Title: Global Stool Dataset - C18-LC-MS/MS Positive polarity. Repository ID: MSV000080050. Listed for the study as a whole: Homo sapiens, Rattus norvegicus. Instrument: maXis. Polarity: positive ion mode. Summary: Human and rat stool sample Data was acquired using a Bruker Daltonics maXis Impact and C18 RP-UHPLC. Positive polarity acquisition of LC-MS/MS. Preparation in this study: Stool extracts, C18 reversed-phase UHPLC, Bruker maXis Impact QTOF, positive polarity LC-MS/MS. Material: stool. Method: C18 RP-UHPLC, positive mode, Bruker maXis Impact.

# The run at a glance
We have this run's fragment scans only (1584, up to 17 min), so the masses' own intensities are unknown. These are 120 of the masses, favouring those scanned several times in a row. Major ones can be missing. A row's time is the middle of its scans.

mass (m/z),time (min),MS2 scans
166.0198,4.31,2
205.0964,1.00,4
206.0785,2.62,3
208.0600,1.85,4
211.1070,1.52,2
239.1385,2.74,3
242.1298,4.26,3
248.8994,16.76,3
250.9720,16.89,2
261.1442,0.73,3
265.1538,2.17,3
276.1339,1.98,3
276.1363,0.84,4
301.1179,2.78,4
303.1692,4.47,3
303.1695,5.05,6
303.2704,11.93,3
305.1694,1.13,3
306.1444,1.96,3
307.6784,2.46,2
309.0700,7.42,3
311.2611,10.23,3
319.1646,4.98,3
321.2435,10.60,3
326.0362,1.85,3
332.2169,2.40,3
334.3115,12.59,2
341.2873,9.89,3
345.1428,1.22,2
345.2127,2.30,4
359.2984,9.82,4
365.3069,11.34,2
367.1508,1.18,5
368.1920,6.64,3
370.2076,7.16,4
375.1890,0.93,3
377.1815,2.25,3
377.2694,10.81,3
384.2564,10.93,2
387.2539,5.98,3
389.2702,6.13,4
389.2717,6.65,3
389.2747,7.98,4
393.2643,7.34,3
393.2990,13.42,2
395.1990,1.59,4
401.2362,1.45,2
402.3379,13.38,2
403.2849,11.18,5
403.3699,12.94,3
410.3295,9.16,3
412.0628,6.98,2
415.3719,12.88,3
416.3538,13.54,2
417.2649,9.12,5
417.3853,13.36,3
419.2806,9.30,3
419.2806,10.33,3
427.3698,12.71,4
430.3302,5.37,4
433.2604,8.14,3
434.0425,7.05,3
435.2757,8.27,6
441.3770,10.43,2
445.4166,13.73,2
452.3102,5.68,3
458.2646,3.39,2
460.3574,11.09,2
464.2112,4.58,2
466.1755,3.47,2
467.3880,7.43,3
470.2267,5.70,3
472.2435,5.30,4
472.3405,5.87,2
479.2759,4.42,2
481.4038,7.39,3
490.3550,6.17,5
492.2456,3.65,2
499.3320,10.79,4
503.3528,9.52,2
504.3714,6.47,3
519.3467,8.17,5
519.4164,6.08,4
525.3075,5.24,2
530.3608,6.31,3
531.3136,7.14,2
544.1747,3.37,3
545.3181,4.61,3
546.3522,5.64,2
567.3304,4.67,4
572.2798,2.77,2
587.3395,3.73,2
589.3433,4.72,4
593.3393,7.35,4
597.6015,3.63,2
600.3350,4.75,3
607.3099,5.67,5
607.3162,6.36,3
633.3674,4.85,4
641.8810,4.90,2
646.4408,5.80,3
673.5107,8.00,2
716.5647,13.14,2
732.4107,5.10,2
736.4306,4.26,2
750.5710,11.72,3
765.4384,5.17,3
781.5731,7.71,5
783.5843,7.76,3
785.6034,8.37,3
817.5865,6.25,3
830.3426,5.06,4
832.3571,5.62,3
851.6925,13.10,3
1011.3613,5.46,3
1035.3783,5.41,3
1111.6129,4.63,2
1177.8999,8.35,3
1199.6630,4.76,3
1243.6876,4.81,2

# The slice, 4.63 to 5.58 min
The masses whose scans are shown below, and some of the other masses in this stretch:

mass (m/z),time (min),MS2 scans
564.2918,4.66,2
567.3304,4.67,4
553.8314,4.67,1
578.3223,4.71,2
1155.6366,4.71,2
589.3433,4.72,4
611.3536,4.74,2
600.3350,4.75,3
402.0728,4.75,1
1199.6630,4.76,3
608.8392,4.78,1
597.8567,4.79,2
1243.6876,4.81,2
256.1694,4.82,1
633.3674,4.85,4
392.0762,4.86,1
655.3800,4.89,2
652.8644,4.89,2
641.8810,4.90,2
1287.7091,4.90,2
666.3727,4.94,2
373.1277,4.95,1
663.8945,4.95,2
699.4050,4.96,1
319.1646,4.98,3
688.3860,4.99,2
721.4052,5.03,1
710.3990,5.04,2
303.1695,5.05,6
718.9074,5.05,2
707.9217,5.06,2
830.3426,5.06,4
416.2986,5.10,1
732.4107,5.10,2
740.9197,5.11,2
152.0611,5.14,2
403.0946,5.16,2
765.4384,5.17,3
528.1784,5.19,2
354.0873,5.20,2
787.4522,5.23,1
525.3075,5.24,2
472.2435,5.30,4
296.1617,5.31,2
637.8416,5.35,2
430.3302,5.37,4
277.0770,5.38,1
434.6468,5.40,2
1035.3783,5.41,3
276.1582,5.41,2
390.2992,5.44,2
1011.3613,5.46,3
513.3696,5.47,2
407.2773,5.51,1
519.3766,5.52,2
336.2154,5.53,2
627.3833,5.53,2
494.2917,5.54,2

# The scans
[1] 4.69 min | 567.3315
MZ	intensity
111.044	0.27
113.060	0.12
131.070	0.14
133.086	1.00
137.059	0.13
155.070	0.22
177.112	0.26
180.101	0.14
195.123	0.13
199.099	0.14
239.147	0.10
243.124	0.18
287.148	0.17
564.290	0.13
Candidate ion formulas, none certain: C29H47N2O9+ 0.08. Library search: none.

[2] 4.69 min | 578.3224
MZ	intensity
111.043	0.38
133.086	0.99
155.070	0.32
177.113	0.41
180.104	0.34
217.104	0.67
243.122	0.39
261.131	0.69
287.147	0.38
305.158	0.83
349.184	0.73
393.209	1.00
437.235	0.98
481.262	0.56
No formula scored well. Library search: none.

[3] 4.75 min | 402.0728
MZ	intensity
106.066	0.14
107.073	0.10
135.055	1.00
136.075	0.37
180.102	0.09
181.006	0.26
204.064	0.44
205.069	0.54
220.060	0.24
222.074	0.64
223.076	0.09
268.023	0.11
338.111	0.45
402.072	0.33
Tentatively Cc1c(OCC(F)(F)F)ccnc1CS(=O)(=O)c1nc2ccc(O)cc2[nH]1 (C16H14F3N3O4S, [M+H]+). Confidence 0.69. Likely class: Benzimidazoles.
Fragment ions: 402.072: precursor; 338.111: C16H15F3N3O2+ (O2S lost); 136.075: C8H10NO+; 135.055: C7H7N2O+
Candidates for C16H14F3N3O4S [M+H]+, with the chance of each: Cc1c(OCC(F)(F)F)ccnc1CS(=O)(=O)c1nc2ccc(O)cc2[nH]1: 69%; Cc1c(OCC(F)(F)F)cc[n+]([O-])c1CS(=O)(=O)c1nc2ccccc2[nH]1: 4%; none of these: 27%

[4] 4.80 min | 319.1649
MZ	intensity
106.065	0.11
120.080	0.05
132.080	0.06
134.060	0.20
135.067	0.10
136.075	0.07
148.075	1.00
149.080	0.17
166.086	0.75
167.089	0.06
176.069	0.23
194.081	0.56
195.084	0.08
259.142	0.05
Likely formula C17H22N2O4 ([M+H]+, ion C17H23N2O4+). Confidence 0.88.
Fragment ions: 194.081: C10H12NO3+; 166.086: C9H12NO2+; 148.075: C9H10NO+; 136.075: C8H10NO+; 134.060: C8H8NO+; 132.080: C9H10N+; 120.080: C8H10N+; 106.065: C7H8N+

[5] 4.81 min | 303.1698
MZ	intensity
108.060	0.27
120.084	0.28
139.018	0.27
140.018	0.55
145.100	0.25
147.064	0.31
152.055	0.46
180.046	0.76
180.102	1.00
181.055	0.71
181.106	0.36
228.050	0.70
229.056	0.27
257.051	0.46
Tentative composition C17H23N2O3+. This scan alone may not settle the call. Much of the strong signal is not assigned to this ion.

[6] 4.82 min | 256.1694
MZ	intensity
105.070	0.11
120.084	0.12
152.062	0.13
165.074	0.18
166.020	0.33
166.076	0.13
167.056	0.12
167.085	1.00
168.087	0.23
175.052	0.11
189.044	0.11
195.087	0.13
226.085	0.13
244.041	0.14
No formula scored well. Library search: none.

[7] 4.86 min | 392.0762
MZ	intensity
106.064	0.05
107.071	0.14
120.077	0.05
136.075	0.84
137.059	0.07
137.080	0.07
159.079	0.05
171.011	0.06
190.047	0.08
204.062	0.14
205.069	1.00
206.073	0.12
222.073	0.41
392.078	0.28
Candidate ion formulas, none certain: C17H18N3O4S2+ 0.55. If right, neutral C17H17N3O4S2, [M+H]+. If C17H18N3O4S2+: peaks explained: 205.069 C12H13OS+, 190.047 C6H12N3S2+, 120.077 C3H10N3O2+, 107.071 C4H11O3+. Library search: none.

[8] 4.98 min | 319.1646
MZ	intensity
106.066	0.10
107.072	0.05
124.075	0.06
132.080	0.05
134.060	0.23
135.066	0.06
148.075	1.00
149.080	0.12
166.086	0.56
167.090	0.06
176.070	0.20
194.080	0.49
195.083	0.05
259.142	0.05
Likely formula C17H22N2O4 ([M+H]+, ion C17H23N2O4+). Confidence 0.88.
Fragment ions: 194.080: C10H12NO3+; 166.086: C9H12NO2+; 148.075: C9H10NO+; 135.066: C5H11O4+; 134.060: C8H8NO+; 132.080: C9H10N+; 107.072: C4H11O3+; 106.066: C7H8N+

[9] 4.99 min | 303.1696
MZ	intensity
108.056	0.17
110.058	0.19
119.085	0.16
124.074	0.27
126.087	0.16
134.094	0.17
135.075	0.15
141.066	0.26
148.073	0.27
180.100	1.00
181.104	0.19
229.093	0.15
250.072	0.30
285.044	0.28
Tentative composition C17H23N2O3+. This scan alone may not settle the call. Much of the strong signal is not assigned to this ion.

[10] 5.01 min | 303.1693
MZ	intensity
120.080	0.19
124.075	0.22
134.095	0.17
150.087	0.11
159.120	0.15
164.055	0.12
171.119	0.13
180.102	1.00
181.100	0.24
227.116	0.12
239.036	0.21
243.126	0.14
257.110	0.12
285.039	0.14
Tentative composition C17H23N2O3+. This scan alone may not settle the call. Confidence 0.69.
Fragment ions: 180.102: C10H14NO2+; 124.075: C7H10NO+; 120.080: C8H10N+

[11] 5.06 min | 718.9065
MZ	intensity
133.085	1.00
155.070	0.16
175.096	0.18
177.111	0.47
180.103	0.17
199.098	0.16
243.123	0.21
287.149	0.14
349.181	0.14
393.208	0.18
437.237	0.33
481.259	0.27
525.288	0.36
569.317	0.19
No formula scored well. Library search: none.

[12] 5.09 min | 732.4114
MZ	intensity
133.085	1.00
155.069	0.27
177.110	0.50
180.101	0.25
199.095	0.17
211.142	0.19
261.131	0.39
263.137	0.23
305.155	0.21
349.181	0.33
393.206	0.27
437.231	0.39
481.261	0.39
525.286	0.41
No formula scored well. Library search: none.

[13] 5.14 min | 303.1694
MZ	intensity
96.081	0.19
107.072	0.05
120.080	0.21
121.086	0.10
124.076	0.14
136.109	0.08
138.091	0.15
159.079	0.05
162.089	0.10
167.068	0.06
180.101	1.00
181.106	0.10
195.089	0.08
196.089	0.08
Tentative composition C17H23N2O3+. This scan alone may not settle the call. Confidence 0.76.
Fragment ions: 180.101: C10H14NO2+; 159.079: C6H11N2O3+; 138.091: C8H12NO+; 124.076: C7H10NO+; 121.086: C5H13O3+; 96.081: C6H10N+

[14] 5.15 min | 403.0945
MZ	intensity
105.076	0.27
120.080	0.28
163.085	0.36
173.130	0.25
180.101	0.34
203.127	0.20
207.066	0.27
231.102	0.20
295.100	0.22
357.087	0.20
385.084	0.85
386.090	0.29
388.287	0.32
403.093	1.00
Losses from the precursor: H2O to 385.084, CH2O2 to 357.087. Candidate ion formulas, none certain: C14H19N4O8S+ 0.11. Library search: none.

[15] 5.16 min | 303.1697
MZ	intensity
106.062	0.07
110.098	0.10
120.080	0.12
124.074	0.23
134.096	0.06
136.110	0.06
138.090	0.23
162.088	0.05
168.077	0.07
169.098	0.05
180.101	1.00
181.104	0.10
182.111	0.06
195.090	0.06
Tentative composition C17H23N2O3+. This scan alone may not settle the call.

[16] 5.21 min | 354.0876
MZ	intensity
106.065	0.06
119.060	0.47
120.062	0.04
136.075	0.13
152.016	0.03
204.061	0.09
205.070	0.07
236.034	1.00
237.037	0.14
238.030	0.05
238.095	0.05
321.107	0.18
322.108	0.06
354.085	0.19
Likely Cc1c(OCC(F)(F)F)ccnc1CSc1nc2ccccc2[nH]1 (C16H14F3N3OS, [M+H]+). Confidence 0.81. Likely class: Benzimidazoles.
Fragment ions: 136.075: C8H10NO+; 119.060: C7H7N2+ (*c1nc2ccccc2[nH]1); 106.065: C7H8N+
Candidates for C16H14F3N3OS [M+H]+, with the chance of each: Cc1c(OCC(F)(F)F)ccnc1CSc1nc2ccccc2[nH]1: 81%; none of these: 19%

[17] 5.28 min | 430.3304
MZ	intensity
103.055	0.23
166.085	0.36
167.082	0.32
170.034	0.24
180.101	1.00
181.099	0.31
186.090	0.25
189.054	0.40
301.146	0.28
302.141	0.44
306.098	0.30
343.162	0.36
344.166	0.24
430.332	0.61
Tentative composition C27H44NO3+. This scan alone may not settle the call. Much of the strong signal is not assigned to this ion.

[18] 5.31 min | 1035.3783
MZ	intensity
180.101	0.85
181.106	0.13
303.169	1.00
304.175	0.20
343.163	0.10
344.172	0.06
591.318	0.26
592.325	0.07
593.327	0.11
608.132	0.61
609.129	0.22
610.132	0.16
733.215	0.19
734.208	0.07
Tentative composition C44H60N12NaO12S2+. Another ion of the same compound would help confirm this. Confidence 0.51.

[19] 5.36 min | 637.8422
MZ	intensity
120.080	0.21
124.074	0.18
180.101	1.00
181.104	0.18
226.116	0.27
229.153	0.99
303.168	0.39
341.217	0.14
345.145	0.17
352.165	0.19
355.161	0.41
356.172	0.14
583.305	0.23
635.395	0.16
No formula scored well. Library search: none.

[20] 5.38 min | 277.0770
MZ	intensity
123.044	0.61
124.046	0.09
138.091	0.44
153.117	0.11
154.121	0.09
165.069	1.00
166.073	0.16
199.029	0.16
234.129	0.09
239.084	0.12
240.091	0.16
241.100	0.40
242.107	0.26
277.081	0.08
Losses from the precursor: HCl to 241.100, C6H6 to 199.029. No formula scored well. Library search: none.

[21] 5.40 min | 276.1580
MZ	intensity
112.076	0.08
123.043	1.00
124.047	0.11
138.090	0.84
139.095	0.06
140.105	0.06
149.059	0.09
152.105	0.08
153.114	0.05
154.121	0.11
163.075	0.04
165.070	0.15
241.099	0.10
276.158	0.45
Likely formula C16H21NO3 ([M+H]+, ion C16H22NO3+). Confidence 0.96.
Fragment ions: 276.158: precursor; 165.070: C13H9+; 163.075: C10H11O2+; 149.059: C9H9O2+; 138.090: C8H12NO+; 123.043: C7H7O2+; 112.076: C6H10NO+
Candidates for C16H21NO3 [M+H]+, with the chance of each: O=C(C=CCCc1ccc(O)c(O)c1)N1CCCCC1 (in silico): 19%; none of these: 81%

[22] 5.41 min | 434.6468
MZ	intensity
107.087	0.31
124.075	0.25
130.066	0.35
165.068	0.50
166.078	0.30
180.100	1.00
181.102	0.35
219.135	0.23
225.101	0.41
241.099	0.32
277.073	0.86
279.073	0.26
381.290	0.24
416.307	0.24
Fragments with one fitting formula: 130.066 C9H8N+, 107.087 C8H11+. Often a marker: 130.066 (indole methylene); isomers are possible. No formula scored well. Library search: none.

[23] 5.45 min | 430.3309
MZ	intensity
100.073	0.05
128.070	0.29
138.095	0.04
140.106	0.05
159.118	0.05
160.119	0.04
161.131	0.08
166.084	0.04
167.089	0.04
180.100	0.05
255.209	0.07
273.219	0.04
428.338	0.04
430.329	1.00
The ion is C27H44NO3+. This scan alone may not settle the call.

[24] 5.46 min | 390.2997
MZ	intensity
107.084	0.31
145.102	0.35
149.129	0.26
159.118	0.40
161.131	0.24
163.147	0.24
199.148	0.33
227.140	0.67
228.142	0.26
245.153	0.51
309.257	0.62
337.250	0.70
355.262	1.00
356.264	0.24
Tentative composition C24H40NO3+. This scan alone may not settle the call.

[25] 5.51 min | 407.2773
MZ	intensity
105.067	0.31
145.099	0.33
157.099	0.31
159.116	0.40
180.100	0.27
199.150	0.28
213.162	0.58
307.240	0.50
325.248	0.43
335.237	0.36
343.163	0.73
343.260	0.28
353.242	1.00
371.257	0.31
Losses from the precursor: 2 H2O to 371.257, 3 H2O to 353.242, CH2O2 + H2O to 343.260. No formula scored well. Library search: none.

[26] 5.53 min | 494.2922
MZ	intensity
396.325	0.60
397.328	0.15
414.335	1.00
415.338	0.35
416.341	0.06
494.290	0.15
Tentative composition C27H44NO5S+. This scan alone may not settle the call.

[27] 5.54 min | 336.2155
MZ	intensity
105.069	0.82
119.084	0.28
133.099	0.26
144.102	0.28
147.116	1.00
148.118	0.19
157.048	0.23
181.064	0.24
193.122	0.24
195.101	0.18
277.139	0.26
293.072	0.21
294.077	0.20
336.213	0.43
Losses from the precursor: C3H9N to 277.139. No formula scored well. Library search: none.

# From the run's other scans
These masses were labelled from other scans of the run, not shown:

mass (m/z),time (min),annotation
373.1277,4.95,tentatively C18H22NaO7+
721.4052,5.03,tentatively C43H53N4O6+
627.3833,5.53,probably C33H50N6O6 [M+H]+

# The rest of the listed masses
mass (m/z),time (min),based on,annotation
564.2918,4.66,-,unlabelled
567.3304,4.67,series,"probably a PEG-type polymer or detergent, in a series 44.026 Da apart in neutral mass"
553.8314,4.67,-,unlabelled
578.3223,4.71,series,"probably a PEG-type polymer or detergent, in a series 44.026 Da apart in neutral mass"
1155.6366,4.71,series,"probably a PEG-type polymer or detergent, in a series 44.026 Da apart in neutral mass"
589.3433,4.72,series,"probably a PEG-type polymer or detergent, in a series 44.026 Da apart in neutral mass"
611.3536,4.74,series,"probably a PEG-type polymer or detergent, in a series 44.026 Da apart in neutral mass"
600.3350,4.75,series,"probably a PEG-type polymer or detergent, in a series 44.026 Da apart in neutral mass"
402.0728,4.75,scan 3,"tentatively Cc1c(OCC(F)(F)F)ccnc1CS(=O)(=O)c1nc2ccc(O)cc2[nH]1, C16H14F3N3O4S [M+H]+"
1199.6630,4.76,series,"probably a PEG-type polymer or detergent, in a series 44.026 Da apart in neutral mass"
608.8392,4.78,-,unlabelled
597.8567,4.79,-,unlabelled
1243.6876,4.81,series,"probably a PEG-type polymer or detergent, in a series 44.026 Da apart in neutral mass"
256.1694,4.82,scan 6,unlabelled
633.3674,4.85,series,"probably a PEG-type polymer or detergent, in a series 44.026 Da apart in neutral mass"
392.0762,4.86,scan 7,unlabelled
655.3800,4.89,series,"probably a PEG-type polymer or detergent, in a series 44.026 Da apart in neutral mass"
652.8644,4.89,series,"probably a PEG-type polymer or detergent, in a series 44.026 Da apart in neutral mass"
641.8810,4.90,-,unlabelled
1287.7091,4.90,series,"probably a PEG-type polymer or detergent, in a series 44.026 Da apart in neutral mass"
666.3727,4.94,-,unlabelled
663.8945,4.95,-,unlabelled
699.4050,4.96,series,"probably a PEG-type polymer or detergent, in a series 44.026 Da apart in neutral mass"
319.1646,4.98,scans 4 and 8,probably C17H22N2O4 [M+H]+
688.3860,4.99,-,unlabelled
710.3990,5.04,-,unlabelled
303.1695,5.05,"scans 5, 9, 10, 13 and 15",tentatively C17H23N2O3+ (the spectrum may be mixed)
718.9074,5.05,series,"probably a PEG-type polymer or detergent, in a series 44.026 Da apart in neutral mass"
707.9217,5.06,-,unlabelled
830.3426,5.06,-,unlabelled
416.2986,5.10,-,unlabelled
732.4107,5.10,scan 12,unlabelled
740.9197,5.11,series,"probably a PEG-type polymer or detergent, in a series 44.026 Da apart in neutral mass"
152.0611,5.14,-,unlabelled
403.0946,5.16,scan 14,unlabelled
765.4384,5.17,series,"probably a PEG-type polymer or detergent, in a series 44.026 Da apart in neutral mass"
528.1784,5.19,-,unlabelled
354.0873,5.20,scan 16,"likely Cc1c(OCC(F)(F)F)ccnc1CSc1nc2ccccc2[nH]1, C16H14F3N3OS [M+H]+"
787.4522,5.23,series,"probably a PEG-type polymer or detergent, in a series 44.026 Da apart in neutral mass"
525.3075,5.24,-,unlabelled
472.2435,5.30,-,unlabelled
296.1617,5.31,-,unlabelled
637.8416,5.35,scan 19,unlabelled
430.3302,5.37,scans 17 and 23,tentatively C27H44NO3+ (the spectrum may be mixed)
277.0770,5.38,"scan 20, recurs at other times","unlabelled (perhaps background, or a peak's tail)"
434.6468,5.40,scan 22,unlabelled
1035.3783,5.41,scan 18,tentatively C44H60N12NaO12S2+
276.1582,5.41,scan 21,probably C16H21NO3 [M+H]+
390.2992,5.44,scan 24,tentatively C24H40NO3+
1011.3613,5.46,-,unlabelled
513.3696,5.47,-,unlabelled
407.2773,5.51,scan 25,unlabelled
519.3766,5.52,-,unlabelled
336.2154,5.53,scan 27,unlabelled
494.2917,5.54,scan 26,tentatively C27H44NO5S+